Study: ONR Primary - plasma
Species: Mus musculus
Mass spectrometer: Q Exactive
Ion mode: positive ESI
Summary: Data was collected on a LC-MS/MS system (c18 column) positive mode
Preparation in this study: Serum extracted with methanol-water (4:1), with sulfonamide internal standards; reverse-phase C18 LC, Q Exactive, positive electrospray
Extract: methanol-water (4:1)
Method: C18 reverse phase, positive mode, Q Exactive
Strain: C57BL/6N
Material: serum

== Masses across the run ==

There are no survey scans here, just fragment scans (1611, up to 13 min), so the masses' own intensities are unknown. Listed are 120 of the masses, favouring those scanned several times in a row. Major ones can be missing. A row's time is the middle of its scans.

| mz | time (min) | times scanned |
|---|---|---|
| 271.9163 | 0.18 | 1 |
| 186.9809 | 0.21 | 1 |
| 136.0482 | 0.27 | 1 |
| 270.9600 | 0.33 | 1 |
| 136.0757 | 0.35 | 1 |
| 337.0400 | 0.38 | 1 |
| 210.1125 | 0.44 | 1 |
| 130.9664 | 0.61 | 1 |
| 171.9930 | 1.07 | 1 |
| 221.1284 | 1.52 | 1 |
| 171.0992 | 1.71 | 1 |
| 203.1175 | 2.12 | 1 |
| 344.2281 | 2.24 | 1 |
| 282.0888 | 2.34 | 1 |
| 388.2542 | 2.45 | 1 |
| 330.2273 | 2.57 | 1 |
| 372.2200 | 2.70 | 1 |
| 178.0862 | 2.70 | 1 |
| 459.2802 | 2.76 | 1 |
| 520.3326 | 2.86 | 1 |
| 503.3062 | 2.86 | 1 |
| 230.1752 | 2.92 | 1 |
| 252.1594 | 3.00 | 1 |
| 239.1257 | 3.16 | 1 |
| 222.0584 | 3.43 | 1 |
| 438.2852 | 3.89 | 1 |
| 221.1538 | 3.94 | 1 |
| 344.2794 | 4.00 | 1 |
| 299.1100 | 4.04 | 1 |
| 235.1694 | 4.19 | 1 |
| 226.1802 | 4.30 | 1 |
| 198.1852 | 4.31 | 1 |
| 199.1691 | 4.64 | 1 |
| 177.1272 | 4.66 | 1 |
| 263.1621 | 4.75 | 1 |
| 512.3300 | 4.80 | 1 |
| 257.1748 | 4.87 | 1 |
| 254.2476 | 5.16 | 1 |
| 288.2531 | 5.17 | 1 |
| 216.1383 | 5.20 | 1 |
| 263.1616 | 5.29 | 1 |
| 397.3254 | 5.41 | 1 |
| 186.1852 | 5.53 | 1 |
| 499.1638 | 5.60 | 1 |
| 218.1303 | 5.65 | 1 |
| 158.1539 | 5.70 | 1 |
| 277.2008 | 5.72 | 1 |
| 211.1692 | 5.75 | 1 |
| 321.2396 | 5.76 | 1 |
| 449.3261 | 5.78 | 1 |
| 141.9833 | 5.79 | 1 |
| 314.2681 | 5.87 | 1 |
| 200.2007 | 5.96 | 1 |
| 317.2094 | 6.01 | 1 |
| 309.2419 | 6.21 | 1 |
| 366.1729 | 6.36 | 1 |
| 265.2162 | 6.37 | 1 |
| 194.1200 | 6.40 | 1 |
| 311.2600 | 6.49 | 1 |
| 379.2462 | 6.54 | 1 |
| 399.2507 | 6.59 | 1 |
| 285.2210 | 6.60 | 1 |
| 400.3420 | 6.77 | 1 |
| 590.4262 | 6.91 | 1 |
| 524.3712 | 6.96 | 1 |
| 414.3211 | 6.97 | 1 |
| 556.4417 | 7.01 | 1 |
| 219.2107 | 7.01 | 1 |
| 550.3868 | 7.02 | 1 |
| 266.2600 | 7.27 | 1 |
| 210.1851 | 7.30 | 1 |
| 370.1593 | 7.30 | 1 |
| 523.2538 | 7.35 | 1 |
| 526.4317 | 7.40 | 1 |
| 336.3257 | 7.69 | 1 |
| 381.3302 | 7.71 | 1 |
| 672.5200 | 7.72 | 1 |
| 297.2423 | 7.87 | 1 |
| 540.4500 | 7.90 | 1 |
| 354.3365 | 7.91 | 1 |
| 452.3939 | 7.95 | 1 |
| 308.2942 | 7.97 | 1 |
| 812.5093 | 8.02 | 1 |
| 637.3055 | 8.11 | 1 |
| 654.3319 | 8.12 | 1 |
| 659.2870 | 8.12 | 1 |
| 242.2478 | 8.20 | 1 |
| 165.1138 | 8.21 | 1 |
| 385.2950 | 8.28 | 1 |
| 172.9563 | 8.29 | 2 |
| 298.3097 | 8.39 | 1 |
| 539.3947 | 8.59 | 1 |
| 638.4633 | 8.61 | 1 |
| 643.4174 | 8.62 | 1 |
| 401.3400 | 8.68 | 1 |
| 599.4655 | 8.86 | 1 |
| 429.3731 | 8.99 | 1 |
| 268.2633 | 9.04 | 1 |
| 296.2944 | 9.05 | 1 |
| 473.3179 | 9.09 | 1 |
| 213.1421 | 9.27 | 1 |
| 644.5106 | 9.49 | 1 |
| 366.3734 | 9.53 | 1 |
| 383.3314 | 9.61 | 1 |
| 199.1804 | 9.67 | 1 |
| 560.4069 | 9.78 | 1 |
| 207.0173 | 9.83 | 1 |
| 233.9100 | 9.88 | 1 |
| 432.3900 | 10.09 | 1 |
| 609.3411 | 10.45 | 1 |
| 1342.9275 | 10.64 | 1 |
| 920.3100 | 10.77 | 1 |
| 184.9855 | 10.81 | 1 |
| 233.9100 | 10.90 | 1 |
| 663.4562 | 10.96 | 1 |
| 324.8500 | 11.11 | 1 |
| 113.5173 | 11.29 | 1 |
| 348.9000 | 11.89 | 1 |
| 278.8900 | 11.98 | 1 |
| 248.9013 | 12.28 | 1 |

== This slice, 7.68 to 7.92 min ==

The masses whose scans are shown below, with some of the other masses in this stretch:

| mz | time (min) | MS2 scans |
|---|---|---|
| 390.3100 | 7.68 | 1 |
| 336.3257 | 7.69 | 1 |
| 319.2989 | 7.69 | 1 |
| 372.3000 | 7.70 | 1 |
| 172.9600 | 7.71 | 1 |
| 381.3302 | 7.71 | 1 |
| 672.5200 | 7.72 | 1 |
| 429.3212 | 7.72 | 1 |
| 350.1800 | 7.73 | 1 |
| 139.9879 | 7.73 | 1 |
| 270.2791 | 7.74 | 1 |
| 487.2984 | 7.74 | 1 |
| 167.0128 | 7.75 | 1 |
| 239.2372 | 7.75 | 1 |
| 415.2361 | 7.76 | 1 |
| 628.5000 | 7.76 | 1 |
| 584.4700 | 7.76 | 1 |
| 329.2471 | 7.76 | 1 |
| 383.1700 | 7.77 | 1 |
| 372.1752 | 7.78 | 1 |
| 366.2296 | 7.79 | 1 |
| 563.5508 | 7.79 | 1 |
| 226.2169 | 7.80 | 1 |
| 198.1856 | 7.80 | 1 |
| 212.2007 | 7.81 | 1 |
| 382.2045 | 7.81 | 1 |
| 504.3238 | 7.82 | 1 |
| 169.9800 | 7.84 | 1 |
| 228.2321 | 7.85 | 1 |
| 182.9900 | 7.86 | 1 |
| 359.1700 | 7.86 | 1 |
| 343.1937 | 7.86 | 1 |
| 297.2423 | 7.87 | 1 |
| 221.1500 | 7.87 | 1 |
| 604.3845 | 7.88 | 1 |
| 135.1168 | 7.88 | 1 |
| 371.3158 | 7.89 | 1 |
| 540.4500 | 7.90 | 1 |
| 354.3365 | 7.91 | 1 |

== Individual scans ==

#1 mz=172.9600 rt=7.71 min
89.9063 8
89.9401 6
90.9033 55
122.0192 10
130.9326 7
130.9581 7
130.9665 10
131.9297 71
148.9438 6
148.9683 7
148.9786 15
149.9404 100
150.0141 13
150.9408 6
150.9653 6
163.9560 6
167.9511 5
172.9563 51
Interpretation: Reads as inorganic or metal-containing ion.

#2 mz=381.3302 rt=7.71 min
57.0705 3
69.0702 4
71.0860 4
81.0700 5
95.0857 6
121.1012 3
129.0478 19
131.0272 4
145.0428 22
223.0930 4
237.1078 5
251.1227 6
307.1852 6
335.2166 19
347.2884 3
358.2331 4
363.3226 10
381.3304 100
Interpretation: Low-mass fragments fit 121.1012 C9H13+, 95.0857 C7H11+, 81.0700 C6H9+, 71.0860 C5H11+, 69.0702 C5H9+, 57.0705 C4H9+. No formula scored well. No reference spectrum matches.

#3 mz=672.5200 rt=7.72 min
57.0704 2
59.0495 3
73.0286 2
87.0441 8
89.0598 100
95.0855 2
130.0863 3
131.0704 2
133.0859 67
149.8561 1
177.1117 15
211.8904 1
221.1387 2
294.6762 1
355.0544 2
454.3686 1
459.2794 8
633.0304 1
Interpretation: Low-mass fragments fit 133.0859 C6H13O3+, 89.0598 C4H9O2+, 87.0441 C4H7O2+. No formula scored well. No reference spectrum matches.

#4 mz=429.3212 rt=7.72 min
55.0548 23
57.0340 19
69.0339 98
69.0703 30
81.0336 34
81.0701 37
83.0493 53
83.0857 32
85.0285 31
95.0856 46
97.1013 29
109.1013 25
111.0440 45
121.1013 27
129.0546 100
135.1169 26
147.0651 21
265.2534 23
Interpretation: Tentatively Sorbitan monooleate, CCCCCCCCC=CCCCCCCCC(=O)OCC(O)C1OCC(O)C1O or a related isomer (C24H44O6, [M+H]+). Class: Fatty Acyls.
Possible structures for C24H44O6 [M+H]+ (probability): Sorbitan monooleate, CCCCCCCCC=CCCCCCCCC(=O)OCC(O)C1OCC(O)C1O (50%); CCCCCCCCC=CCCCCCCCC(=O)OC(CO)C1OCC(O)C1O (5%); something else (45%)
Peak assignments: 265.2534 C18H33O+; 147.0651 C6H11O4+; 135.1169 C10H15+; 129.0546 C6H9O3+; 121.1013 C9H13+; 111.0440 C6H7O2+; 109.1013 C8H13+; 97.1013 C7H13+; 95.0856 C7H11+; 85.0285 C4H5O2+; 83.0857 C6H11+; 83.0493 C5H7O+; 81.0701 C6H9+; 81.0336 C5H5O+; 69.0703 C5H9+; 69.0339 C4H5O+; 57.0340 C3H5O+; 55.0548 C4H7+

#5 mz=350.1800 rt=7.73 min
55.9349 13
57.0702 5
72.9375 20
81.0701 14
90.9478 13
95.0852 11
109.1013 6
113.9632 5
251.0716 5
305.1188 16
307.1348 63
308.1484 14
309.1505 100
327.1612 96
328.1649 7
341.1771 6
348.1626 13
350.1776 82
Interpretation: Low-mass fragments fit 109.1013 C8H13+, 95.0852 C7H11+, 81.0701 C6H9+, 57.0702 C4H9+. No formula scored well. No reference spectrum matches.

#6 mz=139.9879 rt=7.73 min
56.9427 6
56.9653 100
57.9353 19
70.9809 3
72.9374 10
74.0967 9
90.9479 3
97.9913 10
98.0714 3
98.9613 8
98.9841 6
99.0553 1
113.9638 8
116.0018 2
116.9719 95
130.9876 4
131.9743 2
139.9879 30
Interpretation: Reads as inorganic or metal-containing ion.

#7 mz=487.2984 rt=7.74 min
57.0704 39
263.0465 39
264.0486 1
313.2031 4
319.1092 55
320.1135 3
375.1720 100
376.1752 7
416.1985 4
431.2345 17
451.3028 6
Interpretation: [M+H]+ of C29H43O4P; best candidate, uncertain: CC(C)(C)c1cc2c(c(C(C)(C)C)c1)OP(=O)(O)Oc1c(cc(C(C)(C)C)cc1C(C)(C)C)C2. Class: Organic phosphoric acids and derivatives.
Possible structures for C29H43O4P [M+H]+ (probability): CC(C)(C)c1cc2c(c(C(C)(C)C)c1)OP(=O)(O)Oc1c(cc(C(C)(C)C)cc1C(C)(C)C)C2 (53%); CC(C)(C)c1ccc2c(C(C)(C)C)c1Cc1c(C(C)(C)C)ccc(c1C(C)(C)C)OP(=O)(O)O2 (4%); COP1(=O)Oc2c(cc(C(C)(C)C)cc2C(C)(C)C)-c2cc(C(C)(C)C)cc(C(C)(C)C)c2O1 (4%); CC(C)(C)c1cc2c(c(C(C)(C)C)c1)Cc1c(cc(C(C)(C)C)cc1C(C)(C)C)OP(=O)(O)O2 (4%); something else (35%)
Peak assignments: 431.2345 C25H36O4P+ loss of C4H8; 375.1720 C21H28O4P+; 319.1092 C17H20O4P+; 263.0465 C13H12O4P+; 57.0704 C4H9+

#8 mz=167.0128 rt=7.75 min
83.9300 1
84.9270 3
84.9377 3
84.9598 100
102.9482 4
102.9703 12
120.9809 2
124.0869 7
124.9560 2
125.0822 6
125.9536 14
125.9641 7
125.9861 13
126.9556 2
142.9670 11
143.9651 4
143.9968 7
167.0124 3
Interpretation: Reads as inorganic or metal-containing ion.

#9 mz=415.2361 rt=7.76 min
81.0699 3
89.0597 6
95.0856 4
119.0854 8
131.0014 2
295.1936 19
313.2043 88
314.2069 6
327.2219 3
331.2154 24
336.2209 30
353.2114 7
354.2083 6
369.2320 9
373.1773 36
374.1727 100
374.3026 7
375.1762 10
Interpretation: Low-mass fragments fit 119.0854 C9H11+, 89.0597 C4H9O2+. No formula scored well. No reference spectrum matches.

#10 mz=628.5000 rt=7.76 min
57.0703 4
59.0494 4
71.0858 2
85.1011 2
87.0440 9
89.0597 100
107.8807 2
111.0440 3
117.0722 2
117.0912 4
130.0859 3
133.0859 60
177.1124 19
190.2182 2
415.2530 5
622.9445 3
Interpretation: Tentatively CCCCCCCCCCCCCCOCCOCCOCCOCCOCCOCCOCCOCCOCCO or a related isomer (C32H66O10, [M+NH4]+). Class: Organooxygen compounds.
Peak assignments: 415.2530 C18H39O10+; 177.1124 C8H17O4+; 133.0859 C6H13O3+; 117.0912 C6H13O2+; 89.0597 C4H9O2+; 87.0440 C4H7O2+; 59.0494 C3H7O+

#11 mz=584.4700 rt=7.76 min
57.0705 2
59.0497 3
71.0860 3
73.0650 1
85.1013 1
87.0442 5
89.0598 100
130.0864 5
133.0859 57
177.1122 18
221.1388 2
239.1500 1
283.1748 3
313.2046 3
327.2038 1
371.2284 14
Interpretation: Tentatively CCCCCCCCCCCCCCOCCOCCOCCOCCOCCOCCOCCOCCO or a related isomer (C30H62O9, [M+NH4]+). Class: Organooxygen compounds.
Peak assignments: 371.2284 C16H35O9+; 177.1122 C8H17O4+; 133.0859 C6H13O3+; 89.0598 C4H9O2+; 87.0442 C4H7O2+

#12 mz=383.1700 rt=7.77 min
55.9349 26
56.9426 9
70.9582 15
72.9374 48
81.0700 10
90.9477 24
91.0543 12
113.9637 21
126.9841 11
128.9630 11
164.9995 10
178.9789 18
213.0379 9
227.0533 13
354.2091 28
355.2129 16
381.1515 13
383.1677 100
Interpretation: Reads as iron adduct ion (FeC13H33N3O6+). A better scan would help confirm this.

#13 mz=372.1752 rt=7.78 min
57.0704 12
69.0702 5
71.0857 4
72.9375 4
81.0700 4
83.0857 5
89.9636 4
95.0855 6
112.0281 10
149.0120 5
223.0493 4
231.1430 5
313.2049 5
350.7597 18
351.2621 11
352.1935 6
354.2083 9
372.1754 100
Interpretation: Low-mass fragments fit 95.0855 C7H11+, 83.0857 C6H11+, 81.0700 C6H9+, 71.0857 C5H11+, 69.0702 C5H9+, 57.0704 C4H9+. No formula scored well. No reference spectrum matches.

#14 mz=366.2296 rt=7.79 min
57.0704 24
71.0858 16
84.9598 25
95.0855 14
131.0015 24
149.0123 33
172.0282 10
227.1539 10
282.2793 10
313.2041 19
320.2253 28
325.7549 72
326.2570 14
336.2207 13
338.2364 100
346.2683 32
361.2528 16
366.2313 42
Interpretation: Neutral losses: CH2O2 to 320.2253. Low-mass fragments fit 95.0855 C7H11+, 71.0858 C5H11+, 57.0704 C4H9+. No formula scored well. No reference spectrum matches.

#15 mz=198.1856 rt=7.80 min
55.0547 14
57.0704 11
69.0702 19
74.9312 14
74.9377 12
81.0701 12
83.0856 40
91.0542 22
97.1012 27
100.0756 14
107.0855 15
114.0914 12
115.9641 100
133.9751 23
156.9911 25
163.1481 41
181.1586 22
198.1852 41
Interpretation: The ion is C12H24NO+.
Peak assignments: 198.1852 C12H24NO+ precursor; 181.1586 C12H21O+ loss of NH3; 163.1481 C12H19+ loss of H2O + NH3; 114.0914 C6H12NO+ loss of C6H12; 107.0855 C8H11+; 100.0756 C5H10NO+ loss of C7H14; 97.1012 C7H13+; 91.0542 C7H7+; 83.0856 C6H11+; 81.0701 C6H9+; 69.0702 C5H9+; 57.0704 C4H9+; 55.0547 C4H7+

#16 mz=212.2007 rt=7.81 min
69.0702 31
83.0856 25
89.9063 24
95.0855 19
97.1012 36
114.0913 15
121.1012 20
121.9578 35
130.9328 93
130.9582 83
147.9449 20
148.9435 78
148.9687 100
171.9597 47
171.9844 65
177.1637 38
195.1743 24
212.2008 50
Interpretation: The ion is C13H26NO+. A better scan would help confirm this. Some main peaks are unassigned, so the spectrum may be mixed.

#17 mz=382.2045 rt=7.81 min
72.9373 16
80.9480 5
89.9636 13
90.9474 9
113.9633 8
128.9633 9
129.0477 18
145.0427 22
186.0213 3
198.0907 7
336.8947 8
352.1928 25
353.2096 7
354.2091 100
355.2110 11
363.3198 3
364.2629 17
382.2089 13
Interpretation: Neutral losses: CO to 354.2091. Tentative formulas, best first: C20H32NO4S+, score 0.13. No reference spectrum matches.

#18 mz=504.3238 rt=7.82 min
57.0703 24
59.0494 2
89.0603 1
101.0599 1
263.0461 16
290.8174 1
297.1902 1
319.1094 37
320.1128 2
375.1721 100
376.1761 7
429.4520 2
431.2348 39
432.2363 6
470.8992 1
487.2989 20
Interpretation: [M+NH4]+ of C29H43O4P; best candidate, uncertain: CC(C)(C)c1cc2c(c(C(C)(C)C)c1)OP(=O)(O)Oc1c(cc(C(C)(C)C)cc1C(C)(C)C)C2.
Possible structures for C29H43O4P [M+NH4]+ (probability): CC(C)(C)c1cc2c(c(C(C)(C)C)c1)OP(=O)(O)Oc1c(cc(C(C)(C)C)cc1C(C)(C)C)C2 (62%); something else (38%)
Peak assignments: 487.2989 C29H44O4P+ loss of NH3; 431.2348 C25H36O4P+ loss of C4H11N; 375.1721 C21H28O4P+; 319.1094 C17H20O4P+; 263.0461 C13H12O4P+; 57.0703 C4H9+

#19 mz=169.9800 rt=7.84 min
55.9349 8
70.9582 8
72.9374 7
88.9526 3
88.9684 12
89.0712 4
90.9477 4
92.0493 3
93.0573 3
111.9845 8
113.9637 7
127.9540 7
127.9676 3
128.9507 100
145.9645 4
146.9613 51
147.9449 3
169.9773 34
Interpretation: Reads as inorganic or metal-containing ion.

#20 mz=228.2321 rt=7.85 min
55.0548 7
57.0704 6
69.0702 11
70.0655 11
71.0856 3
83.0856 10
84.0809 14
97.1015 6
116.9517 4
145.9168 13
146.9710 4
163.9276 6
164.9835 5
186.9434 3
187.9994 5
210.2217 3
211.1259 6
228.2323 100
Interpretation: Likely formula C14H29NO ([M+H]+, ion C14H30NO+).
Peak assignments: 228.2323 C14H30NO+ precursor; 210.2217 C14H28N+ loss of H2O; 97.1015 C7H13+; 84.0809 C5H10N+; 83.0856 C6H11+; 71.0856 C5H11+; 70.0655 C4H8N+; 69.0702 C5H9+; 57.0704 C4H9+; 55.0548 C4H7+

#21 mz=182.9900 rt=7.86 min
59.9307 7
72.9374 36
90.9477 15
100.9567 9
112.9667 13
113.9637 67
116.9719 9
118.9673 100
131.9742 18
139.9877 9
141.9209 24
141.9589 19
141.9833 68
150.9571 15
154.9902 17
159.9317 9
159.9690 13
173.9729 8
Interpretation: Reads as inorganic or metal-containing ion.

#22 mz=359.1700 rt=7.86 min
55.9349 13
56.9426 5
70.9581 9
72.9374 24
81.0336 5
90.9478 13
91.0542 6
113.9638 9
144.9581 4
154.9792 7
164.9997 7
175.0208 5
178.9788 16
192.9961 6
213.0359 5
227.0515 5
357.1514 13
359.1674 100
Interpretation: Reads as iron adduct ion (FeC17H34NOCl+).

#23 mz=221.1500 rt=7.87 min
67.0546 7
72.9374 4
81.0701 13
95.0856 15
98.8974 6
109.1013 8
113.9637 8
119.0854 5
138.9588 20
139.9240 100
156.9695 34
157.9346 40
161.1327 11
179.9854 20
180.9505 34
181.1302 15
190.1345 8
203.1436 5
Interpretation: Low-mass fragments fit 109.1013 C8H13+, 95.0856 C7H11+, 81.0701 C6H9+, 67.0546 C5H7+. No formula scored well. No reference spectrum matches.

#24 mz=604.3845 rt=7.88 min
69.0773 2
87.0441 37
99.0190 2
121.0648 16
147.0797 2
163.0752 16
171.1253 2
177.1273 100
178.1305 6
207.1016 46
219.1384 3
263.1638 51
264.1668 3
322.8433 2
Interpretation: Likely Cc1cc(CCC(=O)OCCOCCOCCOC(=O)CCc2cc(C)c(O)c(C(C)(C)C)c2)cc(C(C)(C)C)c1O (C34H50O8, [M+NH4]+). Class: Benzene and substituted derivatives.
Possible structures for C34H50O8 [M+NH4]+ (probability): Cc1cc(CCC(=O)OCCOCCOCCOC(=O)CCc2cc(C)c(O)c(C(C)(C)C)c2)cc(C(C)(C)C)c1O (85%); something else (15%)
Peak assignments: 263.1638 C16H23O3+ (*CCOC(=O)CCc1cc(C)c(O)c(C(C)(C)C)c1); 207.1016 C12H15O3+; 177.1273 C12H17O+ (*Cc1cc(C)c(O)c(C(C)(C)C)c1); 163.0752 C10H11O2+; 121.0648 C8H9O+; 87.0441 C4H7O2+

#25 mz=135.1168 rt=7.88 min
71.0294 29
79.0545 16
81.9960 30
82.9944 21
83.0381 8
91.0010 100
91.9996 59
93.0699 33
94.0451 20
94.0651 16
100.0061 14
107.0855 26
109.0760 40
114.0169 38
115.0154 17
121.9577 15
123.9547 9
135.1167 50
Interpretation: Ion formula probably C10H15+. Some main peaks are unassigned, so the spectrum may be mixed.

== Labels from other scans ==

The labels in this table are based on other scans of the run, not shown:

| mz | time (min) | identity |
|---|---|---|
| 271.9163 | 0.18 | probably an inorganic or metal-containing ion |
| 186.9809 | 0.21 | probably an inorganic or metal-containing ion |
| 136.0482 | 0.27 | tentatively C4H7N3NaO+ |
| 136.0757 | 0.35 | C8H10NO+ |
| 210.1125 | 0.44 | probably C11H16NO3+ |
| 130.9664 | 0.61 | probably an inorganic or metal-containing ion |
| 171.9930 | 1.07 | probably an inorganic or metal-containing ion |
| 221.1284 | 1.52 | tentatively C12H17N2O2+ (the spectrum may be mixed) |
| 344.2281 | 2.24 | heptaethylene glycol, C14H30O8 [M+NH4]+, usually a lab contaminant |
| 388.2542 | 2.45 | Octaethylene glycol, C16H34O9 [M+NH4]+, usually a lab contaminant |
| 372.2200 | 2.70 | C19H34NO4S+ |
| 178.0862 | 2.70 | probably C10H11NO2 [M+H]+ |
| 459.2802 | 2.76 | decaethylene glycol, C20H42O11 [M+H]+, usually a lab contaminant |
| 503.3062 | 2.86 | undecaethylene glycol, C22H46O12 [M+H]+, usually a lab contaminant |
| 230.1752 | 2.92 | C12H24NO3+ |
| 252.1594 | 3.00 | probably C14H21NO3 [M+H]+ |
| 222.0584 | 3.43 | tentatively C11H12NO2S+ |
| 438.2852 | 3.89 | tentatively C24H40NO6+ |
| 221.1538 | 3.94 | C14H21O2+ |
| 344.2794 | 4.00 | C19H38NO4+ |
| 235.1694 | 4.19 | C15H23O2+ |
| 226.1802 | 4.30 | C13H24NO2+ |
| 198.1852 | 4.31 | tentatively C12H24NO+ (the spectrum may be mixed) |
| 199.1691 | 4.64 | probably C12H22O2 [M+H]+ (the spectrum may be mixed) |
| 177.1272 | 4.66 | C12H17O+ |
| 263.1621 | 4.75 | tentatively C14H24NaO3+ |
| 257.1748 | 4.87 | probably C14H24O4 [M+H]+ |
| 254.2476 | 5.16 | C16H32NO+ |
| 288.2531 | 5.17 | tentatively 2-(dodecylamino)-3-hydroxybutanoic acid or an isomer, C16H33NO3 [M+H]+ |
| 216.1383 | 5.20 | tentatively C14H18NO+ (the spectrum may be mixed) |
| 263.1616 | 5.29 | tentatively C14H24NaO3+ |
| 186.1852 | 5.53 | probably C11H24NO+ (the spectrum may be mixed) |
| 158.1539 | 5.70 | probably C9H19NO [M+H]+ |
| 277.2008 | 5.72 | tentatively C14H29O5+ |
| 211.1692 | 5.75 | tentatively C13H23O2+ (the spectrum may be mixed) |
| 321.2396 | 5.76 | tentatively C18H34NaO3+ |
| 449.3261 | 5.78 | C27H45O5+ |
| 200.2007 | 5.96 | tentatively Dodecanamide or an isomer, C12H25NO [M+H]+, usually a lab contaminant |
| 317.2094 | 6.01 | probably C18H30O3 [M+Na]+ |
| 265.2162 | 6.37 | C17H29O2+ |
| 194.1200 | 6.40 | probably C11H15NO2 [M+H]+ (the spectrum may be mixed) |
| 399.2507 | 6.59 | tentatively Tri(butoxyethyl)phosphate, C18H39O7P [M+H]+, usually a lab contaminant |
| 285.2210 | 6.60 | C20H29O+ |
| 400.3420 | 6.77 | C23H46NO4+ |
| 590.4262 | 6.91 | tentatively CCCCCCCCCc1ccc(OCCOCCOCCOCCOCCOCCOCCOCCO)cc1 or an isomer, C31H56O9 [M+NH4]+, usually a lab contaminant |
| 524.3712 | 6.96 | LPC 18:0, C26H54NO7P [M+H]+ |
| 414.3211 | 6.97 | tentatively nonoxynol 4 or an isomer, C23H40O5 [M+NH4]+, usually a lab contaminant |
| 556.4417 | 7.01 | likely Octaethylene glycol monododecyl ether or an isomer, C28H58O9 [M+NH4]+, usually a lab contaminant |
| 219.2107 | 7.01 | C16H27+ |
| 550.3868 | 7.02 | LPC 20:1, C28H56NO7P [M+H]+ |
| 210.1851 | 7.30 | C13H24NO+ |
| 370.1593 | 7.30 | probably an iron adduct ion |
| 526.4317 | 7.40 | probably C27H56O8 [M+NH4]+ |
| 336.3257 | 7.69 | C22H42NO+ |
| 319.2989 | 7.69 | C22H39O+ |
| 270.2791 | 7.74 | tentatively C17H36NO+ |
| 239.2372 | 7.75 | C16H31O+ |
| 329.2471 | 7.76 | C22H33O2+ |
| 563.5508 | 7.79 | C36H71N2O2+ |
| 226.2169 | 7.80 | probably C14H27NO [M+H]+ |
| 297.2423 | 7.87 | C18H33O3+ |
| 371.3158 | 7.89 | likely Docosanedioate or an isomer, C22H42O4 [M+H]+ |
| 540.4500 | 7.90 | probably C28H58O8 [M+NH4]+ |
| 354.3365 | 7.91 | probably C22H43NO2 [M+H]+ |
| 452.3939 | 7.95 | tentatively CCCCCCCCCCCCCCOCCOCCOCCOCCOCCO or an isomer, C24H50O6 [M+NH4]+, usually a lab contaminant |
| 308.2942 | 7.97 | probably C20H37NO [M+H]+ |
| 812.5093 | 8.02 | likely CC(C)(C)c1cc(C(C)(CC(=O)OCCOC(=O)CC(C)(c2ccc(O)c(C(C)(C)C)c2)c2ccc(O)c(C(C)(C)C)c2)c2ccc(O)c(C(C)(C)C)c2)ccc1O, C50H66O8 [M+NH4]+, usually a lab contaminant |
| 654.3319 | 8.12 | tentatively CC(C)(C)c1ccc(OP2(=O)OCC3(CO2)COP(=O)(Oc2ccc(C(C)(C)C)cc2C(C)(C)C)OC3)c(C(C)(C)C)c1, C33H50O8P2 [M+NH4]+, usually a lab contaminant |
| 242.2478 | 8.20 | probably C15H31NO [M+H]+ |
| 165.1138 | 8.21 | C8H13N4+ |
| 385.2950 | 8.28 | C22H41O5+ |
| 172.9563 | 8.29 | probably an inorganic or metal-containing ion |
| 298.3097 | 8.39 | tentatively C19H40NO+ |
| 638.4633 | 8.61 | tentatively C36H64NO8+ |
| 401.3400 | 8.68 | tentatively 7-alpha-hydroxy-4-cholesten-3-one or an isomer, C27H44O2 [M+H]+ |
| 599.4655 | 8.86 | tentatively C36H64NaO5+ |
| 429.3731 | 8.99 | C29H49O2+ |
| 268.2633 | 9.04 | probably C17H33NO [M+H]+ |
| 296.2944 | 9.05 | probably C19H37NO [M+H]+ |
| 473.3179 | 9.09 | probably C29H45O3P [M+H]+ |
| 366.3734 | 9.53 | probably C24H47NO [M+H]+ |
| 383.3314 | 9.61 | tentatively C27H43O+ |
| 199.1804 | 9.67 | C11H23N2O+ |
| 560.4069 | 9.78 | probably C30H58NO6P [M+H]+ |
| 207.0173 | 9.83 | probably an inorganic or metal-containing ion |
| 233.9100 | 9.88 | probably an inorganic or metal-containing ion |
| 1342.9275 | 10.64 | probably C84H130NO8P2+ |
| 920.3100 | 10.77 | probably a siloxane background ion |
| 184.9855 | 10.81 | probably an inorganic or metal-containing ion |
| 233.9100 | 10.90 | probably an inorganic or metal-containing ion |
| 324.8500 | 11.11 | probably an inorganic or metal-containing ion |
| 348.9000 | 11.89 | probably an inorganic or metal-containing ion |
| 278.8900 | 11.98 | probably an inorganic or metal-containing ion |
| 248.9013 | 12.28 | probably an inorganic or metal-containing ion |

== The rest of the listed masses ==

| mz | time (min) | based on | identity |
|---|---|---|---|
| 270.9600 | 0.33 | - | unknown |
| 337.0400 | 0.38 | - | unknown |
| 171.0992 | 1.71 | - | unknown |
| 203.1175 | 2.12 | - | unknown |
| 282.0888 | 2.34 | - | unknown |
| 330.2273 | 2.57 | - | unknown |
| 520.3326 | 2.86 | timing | probably [M+NH4]+ of the molecule that gives 503.3062 (undecaethylene glycol), usually a lab contaminant |
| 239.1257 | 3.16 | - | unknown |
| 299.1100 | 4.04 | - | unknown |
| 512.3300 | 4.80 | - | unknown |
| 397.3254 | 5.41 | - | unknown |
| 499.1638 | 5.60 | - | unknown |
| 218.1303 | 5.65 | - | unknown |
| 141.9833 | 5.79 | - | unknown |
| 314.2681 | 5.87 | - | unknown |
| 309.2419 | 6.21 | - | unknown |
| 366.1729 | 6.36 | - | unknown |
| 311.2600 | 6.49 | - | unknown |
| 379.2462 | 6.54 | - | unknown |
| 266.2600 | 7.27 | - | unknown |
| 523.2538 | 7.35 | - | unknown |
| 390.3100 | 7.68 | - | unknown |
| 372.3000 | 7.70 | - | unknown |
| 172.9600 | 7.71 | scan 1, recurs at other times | probably an inorganic or metal-containing ion (perhaps background, or a peak's tail) |
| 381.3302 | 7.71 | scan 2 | unknown |
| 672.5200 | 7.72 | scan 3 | unknown |
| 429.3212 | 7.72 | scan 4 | tentatively Sorbitan monooleate or an isomer, C24H44O6 [M+H]+, usually a lab contaminant |
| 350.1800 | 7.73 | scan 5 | unknown |
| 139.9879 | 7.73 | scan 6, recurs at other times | probably an inorganic or metal-containing ion (perhaps background, or a peak's tail) |
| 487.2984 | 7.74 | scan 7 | tentatively CC(C)(C)c1cc2c(c(C(C)(C)C)c1)OP(=O)(O)Oc1c(cc(C(C)(C)C)cc1C(C)(C)C)C2, C29H43O4P [M+H]+, usually a lab contaminant |
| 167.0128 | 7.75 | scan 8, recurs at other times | probably an inorganic or metal-containing ion (perhaps background, or a peak's tail) |
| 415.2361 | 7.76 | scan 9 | unknown |
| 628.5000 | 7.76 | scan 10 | tentatively CCCCCCCCCCCCCCOCCOCCOCCOCCOCCOCCOCCOCCOCCO or an isomer, C32H66O10 [M+NH4]+, usually a lab contaminant |
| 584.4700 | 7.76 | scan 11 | tentatively CCCCCCCCCCCCCCOCCOCCOCCOCCOCCOCCOCCOCCO or an isomer, C30H62O9 [M+NH4]+, usually a lab contaminant |
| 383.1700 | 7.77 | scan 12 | probably an iron adduct ion |
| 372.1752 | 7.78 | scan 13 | unknown |
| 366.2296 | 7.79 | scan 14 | unknown |
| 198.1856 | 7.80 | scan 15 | C12H24NO+ |
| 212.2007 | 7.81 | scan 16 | probably C13H26NO+ (the spectrum may be mixed) |
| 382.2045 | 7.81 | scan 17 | unknown |
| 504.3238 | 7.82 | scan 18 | tentatively CC(C)(C)c1cc2c(c(C(C)(C)C)c1)OP(=O)(O)Oc1c(cc(C(C)(C)C)cc1C(C)(C)C)C2, C29H43O4P [M+NH4]+, usually a lab contaminant |
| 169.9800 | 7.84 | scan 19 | probably an inorganic or metal-containing ion |
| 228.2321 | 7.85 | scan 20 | probably C14H29NO [M+H]+ |
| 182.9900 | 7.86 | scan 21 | probably an inorganic or metal-containing ion |
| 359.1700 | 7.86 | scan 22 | probably an iron adduct ion |
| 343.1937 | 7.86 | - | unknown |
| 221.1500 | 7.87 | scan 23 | unknown |
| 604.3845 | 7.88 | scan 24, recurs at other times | likely Cc1cc(CCC(=O)OCCOCCOCCOC(=O)CCc2cc(C)c(O)c(C(C)(C)C)c2)cc(C(C)(C)C)c1O, C34H50O8 [M+NH4]+, usually a lab contaminant (perhaps background, or a peak's tail) |
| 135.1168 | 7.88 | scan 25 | tentatively C10H15+ (the spectrum may be mixed) |
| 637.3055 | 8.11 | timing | probably [M+H]+ of the molecule that gives 654.3319 (C33H50O8P2), usually a lab contaminant |
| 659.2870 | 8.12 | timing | probably [M+Na]+ of the molecule that gives 654.3319 (C33H50O8P2), usually a lab contaminant |
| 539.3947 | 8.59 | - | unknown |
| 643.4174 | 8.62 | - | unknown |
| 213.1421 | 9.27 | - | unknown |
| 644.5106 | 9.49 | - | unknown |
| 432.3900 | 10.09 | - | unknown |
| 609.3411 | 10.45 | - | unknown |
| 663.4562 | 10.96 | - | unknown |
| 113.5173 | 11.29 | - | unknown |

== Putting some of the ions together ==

- At 2.86 min, 2 masses probably come from one molecule, undecaethylene glycol (C22H46O12), usually a lab contaminant: 503.3062 [M+H]+ and 520.3326 [M+NH4]+.
- At 8.12 min, 3 masses probably come from one molecule, tentatively CC(C)(C)c1ccc(OP2(=O)OCC3(CO2)COP(=O)(Oc2ccc(C(C)(C)C)cc2C(C)(C)C)OC3)c(C(C)(C)C)c1 (C33H50O8P2), usually a lab contaminant: 654.3319 [M+NH4]+, 637.3055 [M+H]+ and 659.2870 [M+Na]+.